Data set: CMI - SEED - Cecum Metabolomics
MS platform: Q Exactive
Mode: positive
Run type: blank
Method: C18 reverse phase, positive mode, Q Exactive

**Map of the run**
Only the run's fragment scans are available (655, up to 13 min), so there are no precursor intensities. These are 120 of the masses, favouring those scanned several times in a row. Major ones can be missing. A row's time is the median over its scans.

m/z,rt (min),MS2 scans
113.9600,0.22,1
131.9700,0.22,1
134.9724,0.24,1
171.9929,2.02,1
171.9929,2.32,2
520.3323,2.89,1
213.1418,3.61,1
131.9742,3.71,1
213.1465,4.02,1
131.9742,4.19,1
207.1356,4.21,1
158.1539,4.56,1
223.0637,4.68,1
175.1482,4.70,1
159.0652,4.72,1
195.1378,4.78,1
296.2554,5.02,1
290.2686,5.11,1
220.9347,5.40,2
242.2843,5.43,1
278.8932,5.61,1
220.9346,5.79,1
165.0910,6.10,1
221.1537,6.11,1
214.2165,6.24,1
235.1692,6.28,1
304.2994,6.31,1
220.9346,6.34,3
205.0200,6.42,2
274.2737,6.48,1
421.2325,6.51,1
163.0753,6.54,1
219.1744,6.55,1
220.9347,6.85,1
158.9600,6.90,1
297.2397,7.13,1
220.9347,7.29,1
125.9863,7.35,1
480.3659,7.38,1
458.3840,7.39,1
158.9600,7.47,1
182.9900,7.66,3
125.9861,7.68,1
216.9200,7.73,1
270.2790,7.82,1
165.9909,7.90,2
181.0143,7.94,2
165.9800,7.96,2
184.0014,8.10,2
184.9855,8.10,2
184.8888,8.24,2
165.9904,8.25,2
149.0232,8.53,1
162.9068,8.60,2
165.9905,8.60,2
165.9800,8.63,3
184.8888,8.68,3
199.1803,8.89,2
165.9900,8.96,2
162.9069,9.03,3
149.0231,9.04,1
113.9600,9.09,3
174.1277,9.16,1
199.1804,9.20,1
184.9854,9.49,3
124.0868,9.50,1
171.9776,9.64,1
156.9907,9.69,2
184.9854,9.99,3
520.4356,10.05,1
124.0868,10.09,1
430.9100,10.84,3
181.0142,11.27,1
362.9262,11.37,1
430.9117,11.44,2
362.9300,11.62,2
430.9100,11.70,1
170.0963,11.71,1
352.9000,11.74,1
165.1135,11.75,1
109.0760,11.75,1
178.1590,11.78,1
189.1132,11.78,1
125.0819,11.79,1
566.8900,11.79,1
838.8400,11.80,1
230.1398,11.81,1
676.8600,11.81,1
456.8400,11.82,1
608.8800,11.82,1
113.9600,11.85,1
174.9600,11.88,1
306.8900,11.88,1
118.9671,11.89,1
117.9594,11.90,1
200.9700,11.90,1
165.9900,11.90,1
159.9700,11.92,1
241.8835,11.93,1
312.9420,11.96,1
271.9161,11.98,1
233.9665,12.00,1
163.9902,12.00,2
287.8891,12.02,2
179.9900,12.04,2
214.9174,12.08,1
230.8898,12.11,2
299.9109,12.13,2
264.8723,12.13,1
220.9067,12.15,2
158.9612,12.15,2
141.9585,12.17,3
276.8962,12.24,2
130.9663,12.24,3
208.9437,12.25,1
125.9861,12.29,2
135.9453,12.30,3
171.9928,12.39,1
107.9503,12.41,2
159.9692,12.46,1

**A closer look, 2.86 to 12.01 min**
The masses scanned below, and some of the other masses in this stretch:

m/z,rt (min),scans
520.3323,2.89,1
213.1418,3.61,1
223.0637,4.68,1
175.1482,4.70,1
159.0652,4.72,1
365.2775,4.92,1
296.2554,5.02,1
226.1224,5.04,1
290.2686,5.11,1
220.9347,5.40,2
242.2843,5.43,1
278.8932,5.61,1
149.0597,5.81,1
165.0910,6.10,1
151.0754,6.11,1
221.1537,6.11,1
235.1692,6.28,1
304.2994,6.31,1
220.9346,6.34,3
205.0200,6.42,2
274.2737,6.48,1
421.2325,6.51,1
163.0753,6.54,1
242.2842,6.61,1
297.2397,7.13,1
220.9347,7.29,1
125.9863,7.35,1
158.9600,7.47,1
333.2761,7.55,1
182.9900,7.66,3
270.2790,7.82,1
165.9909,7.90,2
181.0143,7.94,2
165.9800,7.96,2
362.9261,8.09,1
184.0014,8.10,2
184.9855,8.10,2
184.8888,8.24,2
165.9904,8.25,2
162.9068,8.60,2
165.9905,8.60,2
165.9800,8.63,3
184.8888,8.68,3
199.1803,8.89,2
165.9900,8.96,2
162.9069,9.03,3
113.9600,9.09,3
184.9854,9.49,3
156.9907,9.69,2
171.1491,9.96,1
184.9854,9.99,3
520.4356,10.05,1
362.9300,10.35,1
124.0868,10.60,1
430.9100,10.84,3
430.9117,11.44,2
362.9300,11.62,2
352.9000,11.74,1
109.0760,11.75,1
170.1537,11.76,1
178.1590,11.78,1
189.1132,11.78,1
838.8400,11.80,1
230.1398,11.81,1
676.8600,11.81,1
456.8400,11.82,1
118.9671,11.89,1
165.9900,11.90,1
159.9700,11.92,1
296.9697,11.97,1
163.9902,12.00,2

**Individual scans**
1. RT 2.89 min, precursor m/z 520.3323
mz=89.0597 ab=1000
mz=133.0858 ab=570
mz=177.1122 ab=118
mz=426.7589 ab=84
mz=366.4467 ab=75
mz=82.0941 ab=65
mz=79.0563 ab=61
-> Best structure, with high confidence: undecaethylene glycol, OCCOCCOCCOCCOCCOCCOCCOCCOCCOCCOCCO (C22H46O12, [M+NH4]+). Likely class: Organooxygen compounds.
Assigned peaks:
- 89.0597: C4H9O2+ from *CCOCCO
- 133.0858: C6H13O3+ from *CCOCCOCCO
- 177.1122: C8H17O4+ from *CCOCCOCCOCCO
Ranked candidates for C22H46O12 [M+NH4]+:
- undecaethylene glycol, OCCOCCOCCOCCOCCOCCOCCOCCOCCOCCOCCO: 0.94
- something else: 0.06

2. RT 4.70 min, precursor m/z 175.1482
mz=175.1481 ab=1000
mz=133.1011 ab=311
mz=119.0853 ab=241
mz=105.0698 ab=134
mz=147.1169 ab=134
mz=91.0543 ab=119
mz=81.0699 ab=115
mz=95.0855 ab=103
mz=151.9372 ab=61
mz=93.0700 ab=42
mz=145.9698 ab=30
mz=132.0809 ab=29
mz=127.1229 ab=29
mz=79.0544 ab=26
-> Composition C13H19+; not identified further.
Assigned peaks:
- 79.0544: C6H7+ (loss of C7H12)
- 81.0699: C6H9+ (loss of C7H10)
- 91.0543: C7H7+ (loss of C6H12)
- 93.0700: C7H9+ (loss of C6H10)
- 95.0855: C7H11+ (loss of C6H8)
- 105.0698: C8H9+ (loss of C5H10)
- 119.0853: C9H11+ (loss of C4H8)
- 133.1011: C10H13+ (loss of C3H6)
- 147.1169: C11H15+ (loss of C2H4)
- 175.1481: precursor

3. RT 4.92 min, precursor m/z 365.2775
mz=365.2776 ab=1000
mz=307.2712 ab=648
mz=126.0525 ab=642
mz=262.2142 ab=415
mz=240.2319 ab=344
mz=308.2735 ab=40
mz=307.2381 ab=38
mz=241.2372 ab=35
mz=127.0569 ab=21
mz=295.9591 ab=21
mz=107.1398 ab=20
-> Lauramidopropyl betaine, CCCCCCCCCCCC(=O)NCCC[N+](C)(C)CC(=O)[O-] or a close isomer (C19H38N2O3, [M+Na]+). Likely class: Carboxylic acids and derivatives.
Assigned peaks:
- 126.0525: C4H9NNaO2+
- 240.2319: C15H30NO+ (loss of C4H8NNaO2)
- 262.2142: C15H29NNaO+ (loss of C4H9NO2)
- 307.2712: C17H36N2NaO+ (loss of C2H2O2)
- 365.2776: precursor

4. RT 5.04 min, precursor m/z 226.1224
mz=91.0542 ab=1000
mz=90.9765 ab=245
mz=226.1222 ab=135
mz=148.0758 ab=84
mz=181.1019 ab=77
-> Composition C15H16NO+; not identified further.
Assigned peaks:
- 91.0542: C7H7+ (loss of C8H9NO)
- 148.0758: C9H10NO+ (loss of C6H6)
- 181.1019: C14H13+ (loss of CH3NO)
- 226.1222: precursor

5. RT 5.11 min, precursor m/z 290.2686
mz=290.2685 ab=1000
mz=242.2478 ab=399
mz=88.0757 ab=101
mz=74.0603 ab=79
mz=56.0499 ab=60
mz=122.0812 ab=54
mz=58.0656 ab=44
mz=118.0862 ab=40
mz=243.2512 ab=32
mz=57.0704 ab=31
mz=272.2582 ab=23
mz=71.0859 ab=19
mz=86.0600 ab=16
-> Ion C16H36NO3+, likely [M+H]+ of C16H35NO3; structure open. Likely class: Organonitrogen compounds.
Assigned peaks:
- 56.0499: C3H6N+
- 57.0704: C4H9+
- 58.0656: C3H8N+
- 71.0859: C5H11+
- 74.0603: C3H8NO+
- 86.0600: C4H8NO+
- 88.0757: C4H10NO+
- 118.0862: C5H12NO2+ (loss of C11H24O)
- 122.0812: C4H12NO3+ (loss of C12H24)
- 242.2478: C15H32NO+ (loss of CH4O2)
- 272.2582: C16H34NO2+ (loss of H2O)
- 290.2685: precursor
Ranked candidates for C16H35NO3 [M+H]+:
- N,N-bis(2-hydroxyethyl)dodecan-1-amine oxide, CCCCCCCCCCCC[N+]([O-])(CCO)CCO: 0.49
- something else: 0.51

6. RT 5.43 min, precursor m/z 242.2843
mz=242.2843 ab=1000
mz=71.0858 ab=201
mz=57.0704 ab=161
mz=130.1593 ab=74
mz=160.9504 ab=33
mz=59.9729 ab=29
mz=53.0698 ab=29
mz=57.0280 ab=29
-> Composition C16H36N+; not identified further. Likely class: Organonitrogen compounds.
Assigned peaks:
- 57.0704: C4H9+ (loss of C12H27N)
- 71.0858: C5H11+ (loss of C11H25N)
- 130.1593: C8H20N+ (loss of C8H16)
- 242.2843: precursor

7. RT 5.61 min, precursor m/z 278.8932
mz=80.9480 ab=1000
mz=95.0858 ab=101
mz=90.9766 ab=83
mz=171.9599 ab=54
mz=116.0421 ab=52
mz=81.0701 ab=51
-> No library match. No formula scored well.

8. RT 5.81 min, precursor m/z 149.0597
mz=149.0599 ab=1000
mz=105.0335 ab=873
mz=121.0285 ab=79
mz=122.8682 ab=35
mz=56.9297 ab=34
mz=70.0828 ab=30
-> Ion C9H9O2+, likely [M+H]+ of C9H8O2; structure open.
Assigned peaks:
- 105.0335: C7H5O+ (loss of C2H4O)
- 121.0285: C7H5O2+ (loss of C2H4)
- 149.0599: precursor
Ranked candidates for C9H8O2 [M+H]+:
- Vinyl benzoate, C=COC(=O)c1ccccc1: 0.38
- 2,3-dihydrocyclohepta[b][1,4]dioxine, C1=CC=CC2=C(C=1)OCCO2: 0.05
- something else: 0.57

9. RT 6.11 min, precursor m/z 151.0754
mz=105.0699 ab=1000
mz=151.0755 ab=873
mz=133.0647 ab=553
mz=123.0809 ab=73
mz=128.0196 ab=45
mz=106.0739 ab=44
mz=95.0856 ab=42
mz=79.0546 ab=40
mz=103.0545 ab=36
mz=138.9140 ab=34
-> Ion C9H11O2+, likely [M+H]+ of C9H10O2; structure open.
Assigned peaks:
- 95.0856: C7H11+ (loss of C2O2)
- 105.0699: C8H9+ (loss of CH2O2)
- 123.0809: C8H11O+ (loss of CO)
- 133.0647: C9H9O+ (loss of H2O)
- 151.0755: precursor

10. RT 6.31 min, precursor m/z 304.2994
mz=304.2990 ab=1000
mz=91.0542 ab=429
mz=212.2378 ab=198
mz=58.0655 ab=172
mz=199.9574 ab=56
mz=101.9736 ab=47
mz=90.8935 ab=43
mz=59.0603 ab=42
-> Benzododecinium, CCCCCCCCCCCC[N+](C)(C)Cc1ccccc1 or a close isomer (C21H38N, [M]+). Likely class: Benzene and substituted derivatives.
Assigned peaks:
- 58.0655: C3H8N+
- 91.0542: C7H7+
- 212.2378: C14H30N+ (loss of C7H8)
- 304.2990: precursor

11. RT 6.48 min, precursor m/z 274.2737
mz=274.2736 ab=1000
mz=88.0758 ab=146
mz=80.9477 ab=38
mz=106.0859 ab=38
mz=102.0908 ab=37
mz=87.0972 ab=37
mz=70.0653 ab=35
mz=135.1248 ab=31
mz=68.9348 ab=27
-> Composition C16H36NO2+; not identified further.
Assigned peaks:
- 70.0653: C4H8N+
- 88.0758: C4H10NO+ (loss of C12H26O)
- 102.0908: C5H12NO+ (loss of C11H24O)
- 106.0859: C4H12NO2+ (loss of C12H24)
- 274.2736: precursor

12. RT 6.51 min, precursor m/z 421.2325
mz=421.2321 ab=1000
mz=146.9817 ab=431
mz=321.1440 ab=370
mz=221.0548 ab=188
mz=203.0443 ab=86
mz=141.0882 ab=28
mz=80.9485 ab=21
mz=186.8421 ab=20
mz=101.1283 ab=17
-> Ion C18H39NaO7P+, likely [M+Na]+ of C18H39O7P; structure open. Likely class: Organic phosphoric acids and derivatives.
Assigned peaks:
- 141.0882: C6H14NaO2+
- 146.9817: C2H5NaO4P+
- 203.0443: C6H13NaO4P+
- 221.0548: C6H15NaO5P+
- 321.1440: C12H27NaO6P+ (loss of C6H12O)
- 421.2321: precursor
Ranked candidates for C18H39O7P [M+Na]+:
- Tri(butoxyethyl)phosphate, CCCCOCCOP(=O)(OCCOCCCC)OCCOCCCC: 0.17
- something else: 0.83

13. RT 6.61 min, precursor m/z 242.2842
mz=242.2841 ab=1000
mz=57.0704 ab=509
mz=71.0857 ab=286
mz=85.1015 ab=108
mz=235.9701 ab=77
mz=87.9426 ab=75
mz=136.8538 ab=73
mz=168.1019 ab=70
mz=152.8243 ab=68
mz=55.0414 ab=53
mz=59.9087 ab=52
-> Composition C16H36N+; not identified further. Likely class: Organonitrogen compounds.
Assigned peaks:
- 57.0704: C4H9+ (loss of C12H27N)
- 71.0857: C5H11+ (loss of C11H25N)
- 85.1015: C6H13+ (loss of C10H23N)
- 242.2841: precursor

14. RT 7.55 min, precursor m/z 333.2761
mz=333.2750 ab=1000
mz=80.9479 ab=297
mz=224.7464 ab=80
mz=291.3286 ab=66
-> Composition C20H38NaO2+; not identified further. This ion alone may not settle the call.

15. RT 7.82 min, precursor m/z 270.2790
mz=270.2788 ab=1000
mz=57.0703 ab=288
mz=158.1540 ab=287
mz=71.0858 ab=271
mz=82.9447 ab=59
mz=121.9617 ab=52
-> Ion C17H36NO+, likely [M+H]+ of C17H35NO; structure open.
Assigned peaks:
- 57.0703: C4H9+
- 71.0858: C5H11+ (loss of C12H25NO)
- 158.1540: C9H20NO+ (loss of C8H16)
- 270.2788: precursor
Ranked candidates for C17H35NO [M+H]+:
- N,N-bis(2-ethylhexyl)formamide, CCCCC(CC)CN(C=O)CC(CC)CCCC: 0.28
- N,N-dioctylformamide, CCCCCCCCN(C=O)CCCCCCCC: 0.06
- N-octylnonanamide, CCCCCCCCNC(=O)CCCCCCCC: 0.04
- something else: 0.62

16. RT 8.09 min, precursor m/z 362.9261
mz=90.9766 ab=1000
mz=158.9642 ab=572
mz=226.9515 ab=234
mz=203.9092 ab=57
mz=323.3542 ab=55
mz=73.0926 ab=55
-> Reads as salt cluster ion.

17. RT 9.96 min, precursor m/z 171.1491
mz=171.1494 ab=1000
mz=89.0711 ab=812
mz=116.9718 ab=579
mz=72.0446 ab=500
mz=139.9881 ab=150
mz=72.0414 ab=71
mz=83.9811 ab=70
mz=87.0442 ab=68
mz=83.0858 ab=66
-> Ion C9H19N2O+, likely [M+H]+ of C9H18N2O; structure open.
Assigned peaks:
- 72.0446: C3H6NO+ (loss of C6H13N)
- 83.0858: C6H11+ (loss of C3H8N2O)
- 89.0711: C3H9N2O+ (loss of C6H10)
- 171.1494: precursor
Ranked candidates for C9H18N2O [M+H]+:
- 3-Cyclohexyl-1,1-dimethylurea, CN(C)C(=O)NC1CCCCC1: 0.11
- something else: 0.89

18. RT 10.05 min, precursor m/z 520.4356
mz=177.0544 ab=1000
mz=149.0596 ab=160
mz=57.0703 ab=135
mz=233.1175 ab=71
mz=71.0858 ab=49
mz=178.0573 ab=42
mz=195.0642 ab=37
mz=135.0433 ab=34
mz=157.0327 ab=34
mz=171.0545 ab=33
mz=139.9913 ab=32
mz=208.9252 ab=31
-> Ion C32H58NO4+, likely [M+NH4]+ of C32H54O4; structure open.
Assigned peaks:
- 57.0703: C4H9+
- 71.0858: C5H11+
- 149.0596: C9H9O2+
- 177.0544: C10H9O3+
- 233.1175: C14H17O3+

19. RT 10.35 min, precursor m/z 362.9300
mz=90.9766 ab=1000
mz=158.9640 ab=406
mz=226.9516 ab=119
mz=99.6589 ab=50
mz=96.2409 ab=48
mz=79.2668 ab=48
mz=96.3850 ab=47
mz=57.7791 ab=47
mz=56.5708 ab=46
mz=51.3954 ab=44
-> Reads as salt cluster ion.

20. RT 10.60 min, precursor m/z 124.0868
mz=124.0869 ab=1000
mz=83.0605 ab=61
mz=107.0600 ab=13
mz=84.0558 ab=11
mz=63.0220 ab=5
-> Composition C6H10N3+; not identified further.
Assigned peaks:
- 63.0220: C5H3+ (loss of CH7N3)
- 83.0605: C4H7N2+ (loss of C2H3N)
- 84.0558: C3H6N3+ (loss of C3H4)
- 107.0600: C6H7N2+ (loss of NH3)
- 124.0869: precursor

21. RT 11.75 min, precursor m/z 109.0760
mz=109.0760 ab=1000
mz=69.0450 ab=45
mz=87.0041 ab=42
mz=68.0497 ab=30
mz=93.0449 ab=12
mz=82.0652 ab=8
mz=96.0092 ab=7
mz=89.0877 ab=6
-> Composition C6H9N2+; not identified further.
Assigned peaks:
- 68.0497: C4H6N+ (loss of C2H3N)
- 69.0450: C3H5N2+ (loss of C3H4)
- 82.0652: C5H8N+ (loss of HCN)
- 93.0449: C5H5N2+ (loss of CH4)
- 109.0760: precursor

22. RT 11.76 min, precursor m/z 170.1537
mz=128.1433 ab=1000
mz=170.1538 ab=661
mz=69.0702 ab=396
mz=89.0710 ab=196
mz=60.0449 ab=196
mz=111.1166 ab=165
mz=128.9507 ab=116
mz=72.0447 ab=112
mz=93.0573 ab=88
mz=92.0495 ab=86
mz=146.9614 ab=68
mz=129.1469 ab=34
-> Composition C10H20NO+; not identified further.
Assigned peaks:
- 60.0449: C2H6NO+ (loss of C8H14)
- 69.0702: C5H9+ (loss of C5H11NO)
- 72.0447: C3H6NO+ (loss of C7H14)
- 111.1166: C8H15+ (loss of C2H5NO)
- 128.1433: C8H18N+ (loss of C2H2O)
- 170.1538: precursor

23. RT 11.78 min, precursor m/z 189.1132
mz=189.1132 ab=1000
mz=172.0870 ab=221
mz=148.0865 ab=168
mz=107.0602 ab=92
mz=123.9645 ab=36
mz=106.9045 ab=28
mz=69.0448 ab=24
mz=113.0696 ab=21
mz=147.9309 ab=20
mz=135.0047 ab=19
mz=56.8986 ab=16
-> Composition C10H13N4+; not identified further. May be an in-source fragment.
Assigned peaks:
- 69.0448: C3H5N2+ (loss of C7H8N2)
- 107.0602: C6H7N2+ (loss of C4H6N2)
- 148.0865: C8H10N3+ (loss of C2H3N)
- 172.0870: C10H10N3+ (loss of NH3)
- 189.1132: precursor

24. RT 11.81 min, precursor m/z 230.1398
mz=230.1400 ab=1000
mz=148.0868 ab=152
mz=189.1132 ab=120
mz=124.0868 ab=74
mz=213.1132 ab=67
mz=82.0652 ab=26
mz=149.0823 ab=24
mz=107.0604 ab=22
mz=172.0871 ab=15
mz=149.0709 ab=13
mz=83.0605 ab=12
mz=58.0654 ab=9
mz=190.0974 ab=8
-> Composition C12H16N5+; not identified further. Likely class: Diazines.
Assigned peaks:
- 58.0654: C3H8N+ (loss of C9H8N4)
- 82.0652: C5H8N+ (loss of C7H8N4)
- 83.0605: C4H7N2+ (loss of C8H9N3)
- 107.0604: C6H7N2+ (loss of C6H9N3)
- 124.0868: C6H10N3+ (loss of C6H6N2)
- 148.0868: C8H10N3+ (loss of C4H6N2)
- 149.0823: C7H9N4+ (loss of C5H7N)
- 172.0871: C10H10N3+ (loss of C2H6N2)
- 189.1132: C10H13N4+ (loss of C2H3N)
- 213.1132: C12H13N4+ (loss of NH3)
- 230.1400: precursor

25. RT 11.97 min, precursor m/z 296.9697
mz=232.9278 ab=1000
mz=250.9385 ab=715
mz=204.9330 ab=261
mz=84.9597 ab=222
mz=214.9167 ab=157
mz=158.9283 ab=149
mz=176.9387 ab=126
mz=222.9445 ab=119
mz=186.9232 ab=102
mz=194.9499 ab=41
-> Reads as inorganic or metal-containing ion.

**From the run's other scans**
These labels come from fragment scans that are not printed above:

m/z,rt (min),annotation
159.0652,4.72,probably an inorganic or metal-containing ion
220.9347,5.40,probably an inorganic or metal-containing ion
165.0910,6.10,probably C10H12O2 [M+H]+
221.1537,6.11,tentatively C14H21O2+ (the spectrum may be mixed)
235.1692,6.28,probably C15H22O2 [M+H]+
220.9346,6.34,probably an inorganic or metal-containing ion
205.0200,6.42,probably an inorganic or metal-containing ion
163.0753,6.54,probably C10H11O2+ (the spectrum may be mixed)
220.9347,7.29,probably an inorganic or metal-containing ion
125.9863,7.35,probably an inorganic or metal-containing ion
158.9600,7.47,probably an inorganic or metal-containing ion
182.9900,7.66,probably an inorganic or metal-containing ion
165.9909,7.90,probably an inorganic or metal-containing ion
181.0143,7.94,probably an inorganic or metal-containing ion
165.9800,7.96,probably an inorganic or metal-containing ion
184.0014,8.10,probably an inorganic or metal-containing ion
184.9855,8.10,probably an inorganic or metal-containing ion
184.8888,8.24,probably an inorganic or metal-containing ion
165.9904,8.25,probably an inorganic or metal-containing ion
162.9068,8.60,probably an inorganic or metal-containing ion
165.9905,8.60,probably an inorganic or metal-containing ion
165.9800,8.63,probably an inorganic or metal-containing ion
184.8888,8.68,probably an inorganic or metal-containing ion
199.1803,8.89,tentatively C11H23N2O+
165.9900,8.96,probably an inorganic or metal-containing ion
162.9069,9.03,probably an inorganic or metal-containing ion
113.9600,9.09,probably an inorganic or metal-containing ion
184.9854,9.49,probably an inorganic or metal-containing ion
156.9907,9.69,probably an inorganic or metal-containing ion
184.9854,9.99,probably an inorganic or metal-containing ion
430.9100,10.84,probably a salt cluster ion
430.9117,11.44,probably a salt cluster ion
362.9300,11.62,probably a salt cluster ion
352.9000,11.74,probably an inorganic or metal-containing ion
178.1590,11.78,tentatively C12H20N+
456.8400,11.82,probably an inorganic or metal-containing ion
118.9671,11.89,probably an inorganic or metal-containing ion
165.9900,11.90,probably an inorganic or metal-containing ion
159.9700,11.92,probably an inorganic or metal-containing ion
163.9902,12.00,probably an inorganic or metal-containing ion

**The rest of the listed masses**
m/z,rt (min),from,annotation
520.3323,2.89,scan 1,"undecaethylene glycol, C22H46O12 [M+NH4]+, usually a lab contaminant"
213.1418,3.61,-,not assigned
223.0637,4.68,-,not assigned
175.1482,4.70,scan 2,C13H19+
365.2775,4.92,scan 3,"Lauramidopropyl betaine or an isomer, C19H38N2O3 [M+Na]+, usually a lab contaminant"
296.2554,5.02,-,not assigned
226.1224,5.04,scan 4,C15H16NO+
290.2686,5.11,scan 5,probably C16H35NO3 [M+H]+
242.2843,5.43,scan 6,C16H36N+
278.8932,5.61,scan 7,not assigned
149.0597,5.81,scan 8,probably C9H8O2 [M+H]+
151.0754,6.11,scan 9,probably C9H10O2 [M+H]+
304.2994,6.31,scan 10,"Benzododecinium or an isomer, C21H38N [M]+, usually a lab contaminant"
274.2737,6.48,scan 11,C16H36NO2+
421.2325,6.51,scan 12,probably C18H39O7P [M+Na]+
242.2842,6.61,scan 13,C16H36N+
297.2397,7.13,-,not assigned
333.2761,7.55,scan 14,probably C20H38NaO2+
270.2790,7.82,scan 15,probably C17H35NO [M+H]+
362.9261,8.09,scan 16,probably a salt cluster ion
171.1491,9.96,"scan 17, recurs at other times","probably C9H18N2O [M+H]+ (perhaps background, or a peak's tail)"
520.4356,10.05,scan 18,probably C32H54O4 [M+NH4]+
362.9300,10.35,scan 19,probably a salt cluster ion
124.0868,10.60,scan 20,C6H10N3+
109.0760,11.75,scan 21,C6H9N2+
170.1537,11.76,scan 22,C10H20NO+
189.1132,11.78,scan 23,C10H13N4+
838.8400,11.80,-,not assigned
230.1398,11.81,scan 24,C12H16N5+
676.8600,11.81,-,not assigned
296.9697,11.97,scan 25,probably an inorganic or metal-containing ion